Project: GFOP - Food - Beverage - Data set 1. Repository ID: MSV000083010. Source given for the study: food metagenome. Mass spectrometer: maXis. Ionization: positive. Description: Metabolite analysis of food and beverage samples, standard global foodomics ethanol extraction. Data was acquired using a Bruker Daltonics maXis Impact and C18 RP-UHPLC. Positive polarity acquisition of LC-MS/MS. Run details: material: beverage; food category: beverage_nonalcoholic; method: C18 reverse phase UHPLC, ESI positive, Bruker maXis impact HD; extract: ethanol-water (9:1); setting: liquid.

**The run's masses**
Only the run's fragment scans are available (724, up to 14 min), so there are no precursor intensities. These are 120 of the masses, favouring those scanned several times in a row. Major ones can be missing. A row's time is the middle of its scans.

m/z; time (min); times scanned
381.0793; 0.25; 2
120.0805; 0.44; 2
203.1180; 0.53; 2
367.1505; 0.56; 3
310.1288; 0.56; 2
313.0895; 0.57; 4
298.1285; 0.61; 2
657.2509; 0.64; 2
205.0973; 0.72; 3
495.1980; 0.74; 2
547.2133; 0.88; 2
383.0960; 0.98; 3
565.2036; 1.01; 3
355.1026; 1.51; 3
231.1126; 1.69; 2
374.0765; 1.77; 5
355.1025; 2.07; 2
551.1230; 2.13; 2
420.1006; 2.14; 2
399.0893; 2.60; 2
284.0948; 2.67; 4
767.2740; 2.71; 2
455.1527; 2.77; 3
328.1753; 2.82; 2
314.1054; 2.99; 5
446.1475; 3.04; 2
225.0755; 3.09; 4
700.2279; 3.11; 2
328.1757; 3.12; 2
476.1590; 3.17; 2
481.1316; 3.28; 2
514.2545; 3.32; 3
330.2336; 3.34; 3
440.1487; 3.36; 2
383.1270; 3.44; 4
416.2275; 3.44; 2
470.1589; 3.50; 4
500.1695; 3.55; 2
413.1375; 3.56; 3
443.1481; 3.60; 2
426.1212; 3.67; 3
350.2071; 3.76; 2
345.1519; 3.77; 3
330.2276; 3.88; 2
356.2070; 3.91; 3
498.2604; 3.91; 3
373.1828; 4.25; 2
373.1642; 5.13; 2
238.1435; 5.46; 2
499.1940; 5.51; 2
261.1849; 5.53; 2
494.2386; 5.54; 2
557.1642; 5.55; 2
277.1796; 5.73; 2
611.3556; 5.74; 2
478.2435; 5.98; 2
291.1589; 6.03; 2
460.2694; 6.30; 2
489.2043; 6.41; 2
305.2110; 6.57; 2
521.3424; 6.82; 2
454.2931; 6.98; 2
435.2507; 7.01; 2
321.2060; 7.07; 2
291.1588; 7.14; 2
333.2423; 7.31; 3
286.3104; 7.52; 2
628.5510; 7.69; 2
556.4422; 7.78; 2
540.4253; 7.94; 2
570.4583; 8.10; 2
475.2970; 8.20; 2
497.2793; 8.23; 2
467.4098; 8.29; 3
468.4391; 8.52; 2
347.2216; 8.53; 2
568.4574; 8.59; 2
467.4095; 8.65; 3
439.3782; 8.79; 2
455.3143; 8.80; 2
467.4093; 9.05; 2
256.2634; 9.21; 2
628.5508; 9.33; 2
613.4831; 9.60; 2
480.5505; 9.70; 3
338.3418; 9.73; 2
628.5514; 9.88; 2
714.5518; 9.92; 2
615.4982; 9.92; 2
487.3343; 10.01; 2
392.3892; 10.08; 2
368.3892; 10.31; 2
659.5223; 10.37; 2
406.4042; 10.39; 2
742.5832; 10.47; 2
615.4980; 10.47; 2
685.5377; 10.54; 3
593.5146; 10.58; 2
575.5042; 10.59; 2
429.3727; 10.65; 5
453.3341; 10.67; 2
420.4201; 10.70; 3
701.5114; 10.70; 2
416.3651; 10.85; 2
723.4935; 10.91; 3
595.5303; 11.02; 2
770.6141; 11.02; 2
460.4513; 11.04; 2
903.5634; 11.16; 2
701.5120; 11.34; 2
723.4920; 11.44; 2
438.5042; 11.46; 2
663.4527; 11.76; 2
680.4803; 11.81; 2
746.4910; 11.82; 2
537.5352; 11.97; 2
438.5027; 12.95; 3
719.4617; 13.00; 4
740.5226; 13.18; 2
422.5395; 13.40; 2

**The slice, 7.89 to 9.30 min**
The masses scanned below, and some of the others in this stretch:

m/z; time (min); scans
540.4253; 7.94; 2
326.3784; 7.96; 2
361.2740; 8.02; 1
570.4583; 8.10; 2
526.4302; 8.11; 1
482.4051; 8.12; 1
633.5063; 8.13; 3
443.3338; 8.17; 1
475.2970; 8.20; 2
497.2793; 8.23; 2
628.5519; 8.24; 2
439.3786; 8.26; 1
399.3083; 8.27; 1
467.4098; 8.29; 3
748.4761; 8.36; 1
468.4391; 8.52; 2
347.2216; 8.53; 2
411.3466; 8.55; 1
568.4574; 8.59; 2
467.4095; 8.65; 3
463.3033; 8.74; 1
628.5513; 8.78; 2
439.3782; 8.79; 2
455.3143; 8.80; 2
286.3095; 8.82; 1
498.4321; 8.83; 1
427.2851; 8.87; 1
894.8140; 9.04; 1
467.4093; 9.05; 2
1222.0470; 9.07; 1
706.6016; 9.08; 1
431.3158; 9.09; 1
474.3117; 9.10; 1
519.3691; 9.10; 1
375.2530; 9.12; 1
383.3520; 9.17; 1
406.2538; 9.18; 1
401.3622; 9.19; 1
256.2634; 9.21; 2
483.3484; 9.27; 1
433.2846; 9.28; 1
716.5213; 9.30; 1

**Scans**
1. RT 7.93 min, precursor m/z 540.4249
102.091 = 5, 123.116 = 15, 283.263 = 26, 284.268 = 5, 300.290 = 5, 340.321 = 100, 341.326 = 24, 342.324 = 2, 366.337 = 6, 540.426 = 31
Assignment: Ion C31H58NO6+, likely [M+H]+ of C31H57NO6; structure open.
Peak assignments:
102.091: C5H12NO+
123.116: C9H15+
283.263: C18H35O2+
300.290: C18H38NO2+
340.321: C21H42NO2+
366.337: C23H44NO2+
540.426: C31H58NO6+ (precursor)
Possible structures for C31H57NO6 [M+H]+ (probability):
0.23 CCCCCCCCCCCCCCCC(=O)OCCN1C(C)(C)CC(OC(=O)CCC(=O)O)CC1(C)C (in silico)
0.77 none of these

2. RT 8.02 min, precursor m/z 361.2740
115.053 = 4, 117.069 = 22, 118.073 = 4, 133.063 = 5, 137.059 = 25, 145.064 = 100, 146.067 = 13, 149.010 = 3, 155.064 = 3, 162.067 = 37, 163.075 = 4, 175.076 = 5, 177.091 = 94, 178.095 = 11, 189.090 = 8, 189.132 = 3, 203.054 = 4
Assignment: The ion is C23H37O3+.
Peak assignments:
117.069: C9H9+
137.059: C8H9O2+
145.064: C10H9O+
162.067: C10H10O2+•
163.075: C10H11O2+
177.091: C11H13O2+
189.090: C12H13O2+

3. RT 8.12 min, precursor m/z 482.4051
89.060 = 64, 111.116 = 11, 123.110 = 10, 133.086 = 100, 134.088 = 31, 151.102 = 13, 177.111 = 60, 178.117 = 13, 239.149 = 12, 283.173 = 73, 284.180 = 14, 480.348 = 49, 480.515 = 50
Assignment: Ion C25H56NO7+, likely [M+NH4]+ of C25H52O7; structure open. Class: Organooxygen compounds.
Peak assignments:
111.116: C8H15+
239.149: C10H23O6+
283.173: C12H27O7+
Possible structures for C25H52O7 [M+NH4]+ (probability):
0.50 CCCCCCCCCCCCCOCCOCCOCCOCCOCCOCCO
0.50 none of these

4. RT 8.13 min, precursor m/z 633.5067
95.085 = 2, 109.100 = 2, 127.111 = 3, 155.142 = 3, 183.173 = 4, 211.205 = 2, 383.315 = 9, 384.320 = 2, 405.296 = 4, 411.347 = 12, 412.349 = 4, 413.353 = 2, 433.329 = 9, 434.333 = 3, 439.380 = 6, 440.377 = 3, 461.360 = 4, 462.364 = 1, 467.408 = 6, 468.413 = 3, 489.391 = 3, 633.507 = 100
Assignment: Ion C37H70NaO6+, likely [M+Na]+ of C37H70O6; structure open.
Peak assignments:
95.085: C7H11+
109.100: C8H13+
127.111: C8H15O+
155.142: C10H19O+
183.173: C12H23O+
211.205: C14H27O+
383.315: C23H43O4+
405.296: C23H42NaO4+
411.347: C25H47O4+
433.329: C25H46NaO4+
461.360: C27H50NaO4+
489.391: C29H54NaO4+
633.507: C37H70NaO6+ (precursor)

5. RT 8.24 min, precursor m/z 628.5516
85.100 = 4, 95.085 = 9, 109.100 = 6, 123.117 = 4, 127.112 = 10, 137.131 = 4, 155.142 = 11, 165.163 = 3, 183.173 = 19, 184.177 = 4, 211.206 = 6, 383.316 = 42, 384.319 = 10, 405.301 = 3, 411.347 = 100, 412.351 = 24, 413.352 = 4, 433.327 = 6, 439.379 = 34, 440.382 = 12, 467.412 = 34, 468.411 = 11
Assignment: triacylglycerol; TG 34:0; C37H70O6; [M+NH4]+. Only the total of carbons and double bonds is known.
Peak assignments:
85.100: C6H13+
95.085: C7H11+
127.112: C8H15O+
155.142: C10H19O+
183.173: C12H23O+
211.206: C14H27O+
383.316: C23H43O4+
411.347: C25H47O4+
439.379: C27H51O4+

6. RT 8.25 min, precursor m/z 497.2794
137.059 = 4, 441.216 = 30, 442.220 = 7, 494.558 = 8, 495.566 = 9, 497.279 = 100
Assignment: Tentatively bis(2,4-ditert-butylphenyl) hydrogen phosphate, CC(C)(C)c1ccc(OP(=O)(O)Oc2ccc(C(C)(C)C)cc2C(C)(C)C)c(C(C)(C)C)c1 (C28H43O4P, [M+Na]+). Class: Organic phosphoric acids and derivatives. This ion alone may not settle the call.
Peak assignments:
441.216: C24H35NaO4P+ (loss of C4H8)
497.279: C28H43NaO4P+ (precursor)

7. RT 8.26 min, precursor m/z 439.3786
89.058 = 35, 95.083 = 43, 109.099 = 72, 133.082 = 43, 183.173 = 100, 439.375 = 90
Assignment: Best ion formula, uncertain: C27H51O4+.

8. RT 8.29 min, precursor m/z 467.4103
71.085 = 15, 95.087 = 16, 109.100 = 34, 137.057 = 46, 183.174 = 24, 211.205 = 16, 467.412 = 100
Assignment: Best ion formula, uncertain: C29H55O4+.

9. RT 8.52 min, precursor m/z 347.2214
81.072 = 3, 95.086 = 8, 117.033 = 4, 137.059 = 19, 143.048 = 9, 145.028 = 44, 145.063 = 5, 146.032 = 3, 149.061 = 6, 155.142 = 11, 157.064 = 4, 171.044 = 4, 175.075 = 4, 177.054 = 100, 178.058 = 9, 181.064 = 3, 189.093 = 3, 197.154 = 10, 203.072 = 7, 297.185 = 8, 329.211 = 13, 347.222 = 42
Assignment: Likely CCCCCCCCCC(=O)C=C(O)C=Cc1ccc(O)c(OC)c1 (C21H30O4, [M+H]+).
Peak assignments:
95.086: C7H11+
117.033: C8H5O+
137.059: C8H9O2+
143.048: C10H7O+
145.028: C9H5O2+
155.142: C10H19O+
171.044: C11H7O2+
177.054: C10H9O3+
297.185: C20H25O2+
329.211: C21H29O3+ (loss of H2O)
347.222: C21H31O4+ (precursor)
Possible structures for C21H30O4 [M+H]+ (probability):
0.75 CCCCCCCCCC(=O)C=C(O)C=Cc1ccc(O)c(OC)c1
0.25 none of these

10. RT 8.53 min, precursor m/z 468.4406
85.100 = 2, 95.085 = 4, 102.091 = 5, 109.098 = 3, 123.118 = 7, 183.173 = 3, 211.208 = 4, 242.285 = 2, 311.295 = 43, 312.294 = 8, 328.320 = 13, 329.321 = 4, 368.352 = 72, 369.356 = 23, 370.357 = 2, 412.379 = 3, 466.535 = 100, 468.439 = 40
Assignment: The ion is C29H58NO3+. Class: Fatty Acyls. This scan alone may not settle the call.
Peak assignments:
102.091: C5H12NO+
311.295: C20H39O2+
328.320: C20H42NO2+
368.352: C23H46NO2+
468.439: C29H58NO3+ (precursor)

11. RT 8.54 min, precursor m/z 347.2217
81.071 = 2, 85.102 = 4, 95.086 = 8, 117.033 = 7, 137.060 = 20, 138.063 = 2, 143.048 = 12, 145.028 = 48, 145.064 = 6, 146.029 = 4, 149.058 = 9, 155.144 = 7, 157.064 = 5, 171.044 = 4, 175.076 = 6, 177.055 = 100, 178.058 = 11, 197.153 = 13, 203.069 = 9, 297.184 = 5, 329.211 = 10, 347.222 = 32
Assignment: Likely CCCCCCCCCC(=O)C=C(O)C=Cc1ccc(O)c(OC)c1 (C21H30O4, [M+H]+).
Peak assignments:
95.086: C7H11+
117.033: C8H5O+
137.060: C8H9O2+
143.048: C10H7O+
145.028: C9H5O2+
145.064: C10H9O+
157.064: C11H9O+
175.076: C11H11O2+
177.055: C10H9O3+
197.153: C12H21O2+
203.069: C12H11O3+
297.184: C20H25O2+
329.211: C21H29O3+ (loss of H2O)
347.222: C21H31O4+ (precursor)
Possible structures for C21H30O4 [M+H]+ (probability):
0.74 CCCCCCCCCC(=O)C=C(O)C=Cc1ccc(O)c(OC)c1
0.26 none of these

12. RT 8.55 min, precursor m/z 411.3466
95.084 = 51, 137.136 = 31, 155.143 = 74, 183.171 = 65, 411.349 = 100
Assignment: The ion is C25H47O4+.

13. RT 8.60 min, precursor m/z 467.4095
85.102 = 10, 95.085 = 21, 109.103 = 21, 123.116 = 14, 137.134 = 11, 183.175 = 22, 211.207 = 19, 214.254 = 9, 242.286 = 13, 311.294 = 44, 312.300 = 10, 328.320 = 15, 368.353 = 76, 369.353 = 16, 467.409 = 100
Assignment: Small ions: 123.116 C9H15+, 95.085 C7H11+, 85.102 C6H13+. Formula: undetermined. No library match.

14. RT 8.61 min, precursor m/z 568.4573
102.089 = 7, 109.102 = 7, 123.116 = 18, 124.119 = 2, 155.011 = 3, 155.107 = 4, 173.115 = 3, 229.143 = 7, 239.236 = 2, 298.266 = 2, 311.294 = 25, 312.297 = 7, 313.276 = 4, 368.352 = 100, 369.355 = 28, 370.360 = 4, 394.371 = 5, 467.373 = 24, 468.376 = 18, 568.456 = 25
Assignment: Ion C33H62NO6+, likely [M+H]+ of C33H61NO6; structure open.
Peak assignments:
123.116: C9H15+
155.107: C9H15O2+
229.143: C12H21O4+
311.294: C20H39O2+
368.352: C23H46NO2+
467.373: C28H51O5+
568.456: C33H62NO6+ (precursor)
Possible structures for C33H61NO6 [M+H]+ (probability):
0.22 CCCCCCCCCCCCCCCCCC(=O)OCCN1C(C)(C)CC(OC(=O)CCC(=O)O)CC1(C)C (in silico)
0.78 none of these

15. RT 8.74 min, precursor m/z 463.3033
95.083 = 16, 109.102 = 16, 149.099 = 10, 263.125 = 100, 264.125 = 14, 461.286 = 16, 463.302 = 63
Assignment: Best ion formula, uncertain: C25H44NaO6+. This ion alone may not settle the call.
Peak assignments:
263.125: C13H20NaO4+
463.302: C25H44NaO6+ (precursor)

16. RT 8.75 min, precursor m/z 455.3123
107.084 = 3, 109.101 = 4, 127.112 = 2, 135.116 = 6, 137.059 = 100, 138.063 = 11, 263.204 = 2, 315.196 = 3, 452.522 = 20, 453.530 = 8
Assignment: Best ion formula, uncertain: C29H43O4+.
Peak assignments:
135.116: C10H15+
137.059: C8H9O2+

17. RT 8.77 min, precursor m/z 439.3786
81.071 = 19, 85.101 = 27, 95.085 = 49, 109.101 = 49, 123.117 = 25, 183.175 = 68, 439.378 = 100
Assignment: The ion is C27H51O4+.
Peak assignments:
85.101: C6H13+
95.085: C7H11+
109.101: C8H13+
123.117: C9H15+
439.378: C27H51O4+ (precursor)

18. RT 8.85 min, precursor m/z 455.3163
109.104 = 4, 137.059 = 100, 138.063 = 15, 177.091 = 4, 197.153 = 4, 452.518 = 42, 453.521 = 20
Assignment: Best ion formula, uncertain: C29H43O4+. This scan alone may not settle the call.
Peak assignments:
137.059: C8H9O2+
177.091: C11H13O2+
197.153: C12H21O2+

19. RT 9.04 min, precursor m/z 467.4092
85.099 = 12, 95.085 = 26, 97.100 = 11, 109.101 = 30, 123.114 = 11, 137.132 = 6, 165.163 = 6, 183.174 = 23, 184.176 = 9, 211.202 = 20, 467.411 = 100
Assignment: Best ion formula, uncertain: C29H55O4+.
Peak assignments:
95.085: C7H11+
97.100: C7H13+
109.101: C8H13+
137.132: C10H17+
165.163: C12H21+
183.174: C12H23O+
467.411: C29H55O4+ (precursor)

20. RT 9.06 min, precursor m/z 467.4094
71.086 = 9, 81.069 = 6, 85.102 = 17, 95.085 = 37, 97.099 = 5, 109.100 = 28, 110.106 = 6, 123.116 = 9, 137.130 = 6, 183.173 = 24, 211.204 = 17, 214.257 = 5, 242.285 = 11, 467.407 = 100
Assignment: Best ion formula, uncertain: C29H55O4+. May be an in-source fragment.
Peak assignments:
71.086: C5H11+
81.069: C6H9+
95.085: C7H11+
123.116: C9H15+
183.173: C12H23O+
211.204: C14H27O+
467.407: C29H55O4+ (precursor)

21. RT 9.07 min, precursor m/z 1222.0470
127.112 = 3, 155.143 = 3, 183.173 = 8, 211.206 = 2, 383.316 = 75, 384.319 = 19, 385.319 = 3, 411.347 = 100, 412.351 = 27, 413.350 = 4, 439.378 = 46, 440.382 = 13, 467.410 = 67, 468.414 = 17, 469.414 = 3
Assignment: Best ion formula, uncertain: C74H141O12+.
Peak assignments:
183.173: C12H23O+
383.316: C23H43O4+
411.347: C25H47O4+
439.378: C27H51O4+
467.410: C29H55O4+

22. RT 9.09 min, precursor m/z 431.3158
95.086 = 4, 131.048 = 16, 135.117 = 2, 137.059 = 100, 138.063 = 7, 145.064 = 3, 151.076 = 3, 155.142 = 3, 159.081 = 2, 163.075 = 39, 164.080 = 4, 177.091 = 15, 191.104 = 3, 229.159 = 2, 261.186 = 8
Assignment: Ion C27H43O4+, likely [M+H]+ of C27H42O4; structure open.
Peak assignments:
95.086: C7H11+
131.048: C9H7O+
137.059: C8H9O2+
163.075: C10H11O2+
Possible structures for C27H42O4 [M+H]+ (probability):
0.49 CCCCCC1CC(CCc2ccc(O)c(OC)c2)OC(C=C(C)CCC=C(C)C)O1
0.51 none of these

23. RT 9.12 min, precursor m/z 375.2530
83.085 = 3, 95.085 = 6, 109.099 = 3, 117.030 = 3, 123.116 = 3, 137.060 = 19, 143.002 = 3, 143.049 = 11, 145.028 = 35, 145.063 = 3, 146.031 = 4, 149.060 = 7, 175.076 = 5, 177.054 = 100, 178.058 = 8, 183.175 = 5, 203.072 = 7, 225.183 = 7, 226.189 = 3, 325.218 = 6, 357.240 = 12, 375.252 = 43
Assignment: The ion is C23H35O4+.
Peak assignments:
95.085: C7H11+
137.060: C8H9O2+
143.049: C10H7O+
145.028: C9H5O2+
149.060: C9H9O2+
175.076: C11H11O2+
177.054: C10H9O3+
225.183: C14H25O2+
357.240: C23H33O3+ (loss of H2O)
375.252: C23H35O4+ (precursor)

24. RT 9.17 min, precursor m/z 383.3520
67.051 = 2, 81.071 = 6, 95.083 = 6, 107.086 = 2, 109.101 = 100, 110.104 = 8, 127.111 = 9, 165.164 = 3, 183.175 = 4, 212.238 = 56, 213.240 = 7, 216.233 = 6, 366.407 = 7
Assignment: The ion is C24H47O3+.
Peak assignments:
109.101: C8H13+
127.111: C8H15O+

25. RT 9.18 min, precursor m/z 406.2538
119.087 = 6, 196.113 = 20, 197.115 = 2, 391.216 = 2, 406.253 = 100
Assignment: Best ion formula, uncertain: C30H32N+.

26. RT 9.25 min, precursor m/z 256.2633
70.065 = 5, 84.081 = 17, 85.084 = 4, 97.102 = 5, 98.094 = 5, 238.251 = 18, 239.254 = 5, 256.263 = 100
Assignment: The ion is C16H34NO+. This scan alone may not settle the call.

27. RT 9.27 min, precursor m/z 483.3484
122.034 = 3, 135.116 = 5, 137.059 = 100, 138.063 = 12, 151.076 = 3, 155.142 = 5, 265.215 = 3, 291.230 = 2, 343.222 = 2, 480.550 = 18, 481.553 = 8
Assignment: Best ion formula, uncertain: C31H47O4+. May be an in-source fragment.
Peak assignments:
135.116: C10H15+
137.059: C8H9O2+
155.142: C10H19O+

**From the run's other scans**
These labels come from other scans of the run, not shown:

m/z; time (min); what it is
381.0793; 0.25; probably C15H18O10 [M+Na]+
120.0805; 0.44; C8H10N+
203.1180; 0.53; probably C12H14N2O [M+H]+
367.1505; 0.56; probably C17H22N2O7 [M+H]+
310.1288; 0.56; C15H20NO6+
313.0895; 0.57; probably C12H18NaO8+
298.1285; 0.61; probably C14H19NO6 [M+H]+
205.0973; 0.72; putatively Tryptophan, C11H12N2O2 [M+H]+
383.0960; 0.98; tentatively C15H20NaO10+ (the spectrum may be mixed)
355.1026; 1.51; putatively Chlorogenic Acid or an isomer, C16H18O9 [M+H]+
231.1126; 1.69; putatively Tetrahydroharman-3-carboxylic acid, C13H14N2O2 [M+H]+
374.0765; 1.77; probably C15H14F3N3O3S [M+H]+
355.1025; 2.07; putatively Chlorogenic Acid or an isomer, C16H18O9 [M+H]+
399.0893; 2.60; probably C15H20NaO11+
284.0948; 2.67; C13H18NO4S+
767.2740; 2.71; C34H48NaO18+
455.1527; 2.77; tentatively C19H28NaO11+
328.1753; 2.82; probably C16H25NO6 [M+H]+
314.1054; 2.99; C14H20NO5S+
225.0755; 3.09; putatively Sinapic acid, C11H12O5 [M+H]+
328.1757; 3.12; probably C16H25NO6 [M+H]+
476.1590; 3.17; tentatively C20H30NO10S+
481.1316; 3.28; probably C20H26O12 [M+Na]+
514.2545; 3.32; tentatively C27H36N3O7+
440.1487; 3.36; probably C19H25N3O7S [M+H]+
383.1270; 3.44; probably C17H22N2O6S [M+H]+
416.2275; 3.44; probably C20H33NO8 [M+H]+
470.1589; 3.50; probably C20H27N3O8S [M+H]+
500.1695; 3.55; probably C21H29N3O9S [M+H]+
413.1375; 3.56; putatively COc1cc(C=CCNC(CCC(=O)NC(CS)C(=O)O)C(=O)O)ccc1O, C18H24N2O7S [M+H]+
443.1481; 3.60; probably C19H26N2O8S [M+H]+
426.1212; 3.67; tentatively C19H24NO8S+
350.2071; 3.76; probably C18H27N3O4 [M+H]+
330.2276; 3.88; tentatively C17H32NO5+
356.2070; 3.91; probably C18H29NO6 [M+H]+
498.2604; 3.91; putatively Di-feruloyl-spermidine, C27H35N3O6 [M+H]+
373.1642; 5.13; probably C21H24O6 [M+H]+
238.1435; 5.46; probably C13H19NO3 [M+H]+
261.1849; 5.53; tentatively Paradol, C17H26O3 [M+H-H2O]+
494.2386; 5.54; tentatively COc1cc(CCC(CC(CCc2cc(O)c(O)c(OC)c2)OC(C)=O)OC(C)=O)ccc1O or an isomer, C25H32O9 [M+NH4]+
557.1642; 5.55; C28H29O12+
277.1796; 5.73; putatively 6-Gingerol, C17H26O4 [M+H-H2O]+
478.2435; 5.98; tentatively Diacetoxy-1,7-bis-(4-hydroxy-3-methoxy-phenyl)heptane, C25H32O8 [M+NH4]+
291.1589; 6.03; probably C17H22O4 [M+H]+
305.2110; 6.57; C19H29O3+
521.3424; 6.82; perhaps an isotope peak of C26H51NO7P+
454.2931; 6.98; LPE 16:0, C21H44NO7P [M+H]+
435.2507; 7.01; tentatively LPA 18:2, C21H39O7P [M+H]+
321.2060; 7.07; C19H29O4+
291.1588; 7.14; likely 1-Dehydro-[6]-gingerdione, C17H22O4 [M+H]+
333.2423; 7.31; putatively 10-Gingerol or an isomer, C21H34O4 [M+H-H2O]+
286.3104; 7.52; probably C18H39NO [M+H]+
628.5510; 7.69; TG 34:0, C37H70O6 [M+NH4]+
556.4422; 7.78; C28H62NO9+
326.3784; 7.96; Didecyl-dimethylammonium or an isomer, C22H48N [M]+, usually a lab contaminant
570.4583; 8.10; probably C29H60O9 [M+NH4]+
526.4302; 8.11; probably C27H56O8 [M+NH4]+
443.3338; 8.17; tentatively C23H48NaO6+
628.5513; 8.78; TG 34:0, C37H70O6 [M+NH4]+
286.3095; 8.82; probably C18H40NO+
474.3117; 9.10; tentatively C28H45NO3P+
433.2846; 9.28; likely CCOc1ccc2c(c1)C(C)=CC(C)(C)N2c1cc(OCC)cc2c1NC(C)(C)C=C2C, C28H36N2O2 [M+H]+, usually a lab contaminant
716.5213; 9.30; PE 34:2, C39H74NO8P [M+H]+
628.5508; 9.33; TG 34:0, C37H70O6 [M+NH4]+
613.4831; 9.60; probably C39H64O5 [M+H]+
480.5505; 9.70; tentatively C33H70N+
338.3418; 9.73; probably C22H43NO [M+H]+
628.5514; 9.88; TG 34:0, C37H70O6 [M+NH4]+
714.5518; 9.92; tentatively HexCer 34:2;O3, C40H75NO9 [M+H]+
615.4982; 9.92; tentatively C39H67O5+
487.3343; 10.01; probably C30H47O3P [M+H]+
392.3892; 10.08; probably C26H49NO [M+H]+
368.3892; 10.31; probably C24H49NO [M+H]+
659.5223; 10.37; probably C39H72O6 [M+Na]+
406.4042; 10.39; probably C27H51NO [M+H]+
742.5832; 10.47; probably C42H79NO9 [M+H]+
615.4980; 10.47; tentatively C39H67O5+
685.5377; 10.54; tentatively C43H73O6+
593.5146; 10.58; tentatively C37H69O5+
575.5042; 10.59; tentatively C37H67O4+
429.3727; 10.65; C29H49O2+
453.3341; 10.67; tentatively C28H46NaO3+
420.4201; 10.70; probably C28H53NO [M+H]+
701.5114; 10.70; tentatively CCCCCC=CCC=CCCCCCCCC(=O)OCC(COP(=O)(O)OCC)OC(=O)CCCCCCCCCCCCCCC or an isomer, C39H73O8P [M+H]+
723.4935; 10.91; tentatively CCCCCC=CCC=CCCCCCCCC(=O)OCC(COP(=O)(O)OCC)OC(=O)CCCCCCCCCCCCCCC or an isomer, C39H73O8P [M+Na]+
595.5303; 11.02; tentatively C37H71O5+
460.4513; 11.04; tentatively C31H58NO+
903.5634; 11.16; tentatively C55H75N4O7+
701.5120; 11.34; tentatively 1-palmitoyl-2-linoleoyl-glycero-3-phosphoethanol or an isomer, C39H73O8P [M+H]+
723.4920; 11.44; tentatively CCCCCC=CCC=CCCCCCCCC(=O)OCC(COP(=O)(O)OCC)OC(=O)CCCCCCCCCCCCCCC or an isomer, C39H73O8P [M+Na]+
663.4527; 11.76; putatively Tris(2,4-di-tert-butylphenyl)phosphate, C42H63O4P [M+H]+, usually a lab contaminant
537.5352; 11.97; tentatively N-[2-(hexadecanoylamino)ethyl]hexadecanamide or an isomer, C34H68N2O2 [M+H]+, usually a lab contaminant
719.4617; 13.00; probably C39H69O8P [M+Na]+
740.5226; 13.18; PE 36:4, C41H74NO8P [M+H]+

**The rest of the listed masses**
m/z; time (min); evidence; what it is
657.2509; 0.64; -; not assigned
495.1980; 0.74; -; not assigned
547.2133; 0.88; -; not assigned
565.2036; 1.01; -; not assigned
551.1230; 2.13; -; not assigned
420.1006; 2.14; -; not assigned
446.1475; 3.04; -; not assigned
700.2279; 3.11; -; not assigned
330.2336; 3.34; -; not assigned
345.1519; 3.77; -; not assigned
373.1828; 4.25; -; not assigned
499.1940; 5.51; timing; probably [M+Na]+ of the molecule that gives 494.2386 (C25H32O9)
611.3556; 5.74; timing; probably [2M+Na]+ of the molecule that gives 277.1796 (putatively 6-Gingerol)
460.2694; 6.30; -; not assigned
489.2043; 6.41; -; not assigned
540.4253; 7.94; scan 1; probably C31H57NO6 [M+H]+
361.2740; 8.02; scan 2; C23H37O3+
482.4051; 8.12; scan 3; probably C25H52O7 [M+NH4]+
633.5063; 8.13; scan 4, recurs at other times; probably C37H70O6 [M+Na]+ (perhaps background, or a peak's tail)
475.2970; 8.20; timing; probably [M+H]+ of the molecule that gives 497.2793 (C28H43O4P), usually a lab contaminant
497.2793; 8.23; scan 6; tentatively bis(2,4-ditert-butylphenyl) hydrogen phosphate, C28H43O4P [M+Na]+, usually a lab contaminant
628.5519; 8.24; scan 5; TG 34:0, C37H70O6 [M+NH4]+
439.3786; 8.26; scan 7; tentatively C27H51O4+
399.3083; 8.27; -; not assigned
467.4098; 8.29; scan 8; tentatively C29H55O4+
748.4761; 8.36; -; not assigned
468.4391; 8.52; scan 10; probably C29H58NO3+
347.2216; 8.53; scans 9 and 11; likely CCCCCCCCCC(=O)C=C(O)C=Cc1ccc(O)c(OC)c1, C21H30O4 [M+H]+
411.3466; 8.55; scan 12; probably C25H47O4+
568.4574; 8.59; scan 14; probably C33H61NO6 [M+H]+
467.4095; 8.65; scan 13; not assigned
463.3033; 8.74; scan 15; tentatively C25H44NaO6+
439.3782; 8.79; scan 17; C27H51O4+
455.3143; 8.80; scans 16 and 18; tentatively C29H43O4+
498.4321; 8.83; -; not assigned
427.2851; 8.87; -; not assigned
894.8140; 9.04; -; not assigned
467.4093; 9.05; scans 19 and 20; tentatively C29H55O4+
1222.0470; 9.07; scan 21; tentatively C74H141O12+
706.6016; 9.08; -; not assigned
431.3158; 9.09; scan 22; probably C27H42O4 [M+H]+
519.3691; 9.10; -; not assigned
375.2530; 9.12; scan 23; C23H35O4+
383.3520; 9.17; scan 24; C24H47O3+
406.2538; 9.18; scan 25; tentatively C30H32N+
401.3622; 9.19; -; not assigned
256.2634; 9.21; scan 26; probably C16H34NO+
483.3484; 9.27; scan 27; tentatively C31H47O4+
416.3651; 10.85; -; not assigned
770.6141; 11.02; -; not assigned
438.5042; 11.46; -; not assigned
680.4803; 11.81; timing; probably [M+NH4]+ of the molecule that gives 663.4527 (putatively Tris(2,4-di-tert-butylphenyl)phosphate), usually a lab contaminant
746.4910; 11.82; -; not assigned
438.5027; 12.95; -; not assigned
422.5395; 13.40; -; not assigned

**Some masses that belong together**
- At 5.54 min, 2 masses probably come from one molecule, tentatively COc1cc(CCC(CC(CCc2cc(O)c(O)c(OC)c2)OC(C)=O)OC(C)=O)ccc1O or an isomer (C25H32O9): 494.2386 [M+NH4]+ and 499.1940 [M+Na]+.
- At 5.73 min, 2 masses probably come from one molecule, putatively 6-Gingerol (C17H26O4): 277.1796 [M+H-H2O]+ and 611.3556 [2M+Na]+.
- At 8.23 min, 2 masses probably come from one molecule, tentatively bis(2,4-ditert-butylphenyl) hydrogen phosphate (C28H43O4P), usually a lab contaminant: 497.2793 [M+Na]+ and 475.2970 [M+H]+.
- At 11.76 min, 2 masses probably come from one molecule, putatively Tris(2,4-di-tert-butylphenyl)phosphate (C42H63O4P), usually a lab contaminant: 663.4527 [M+H]+ and 680.4803 [M+NH4]+.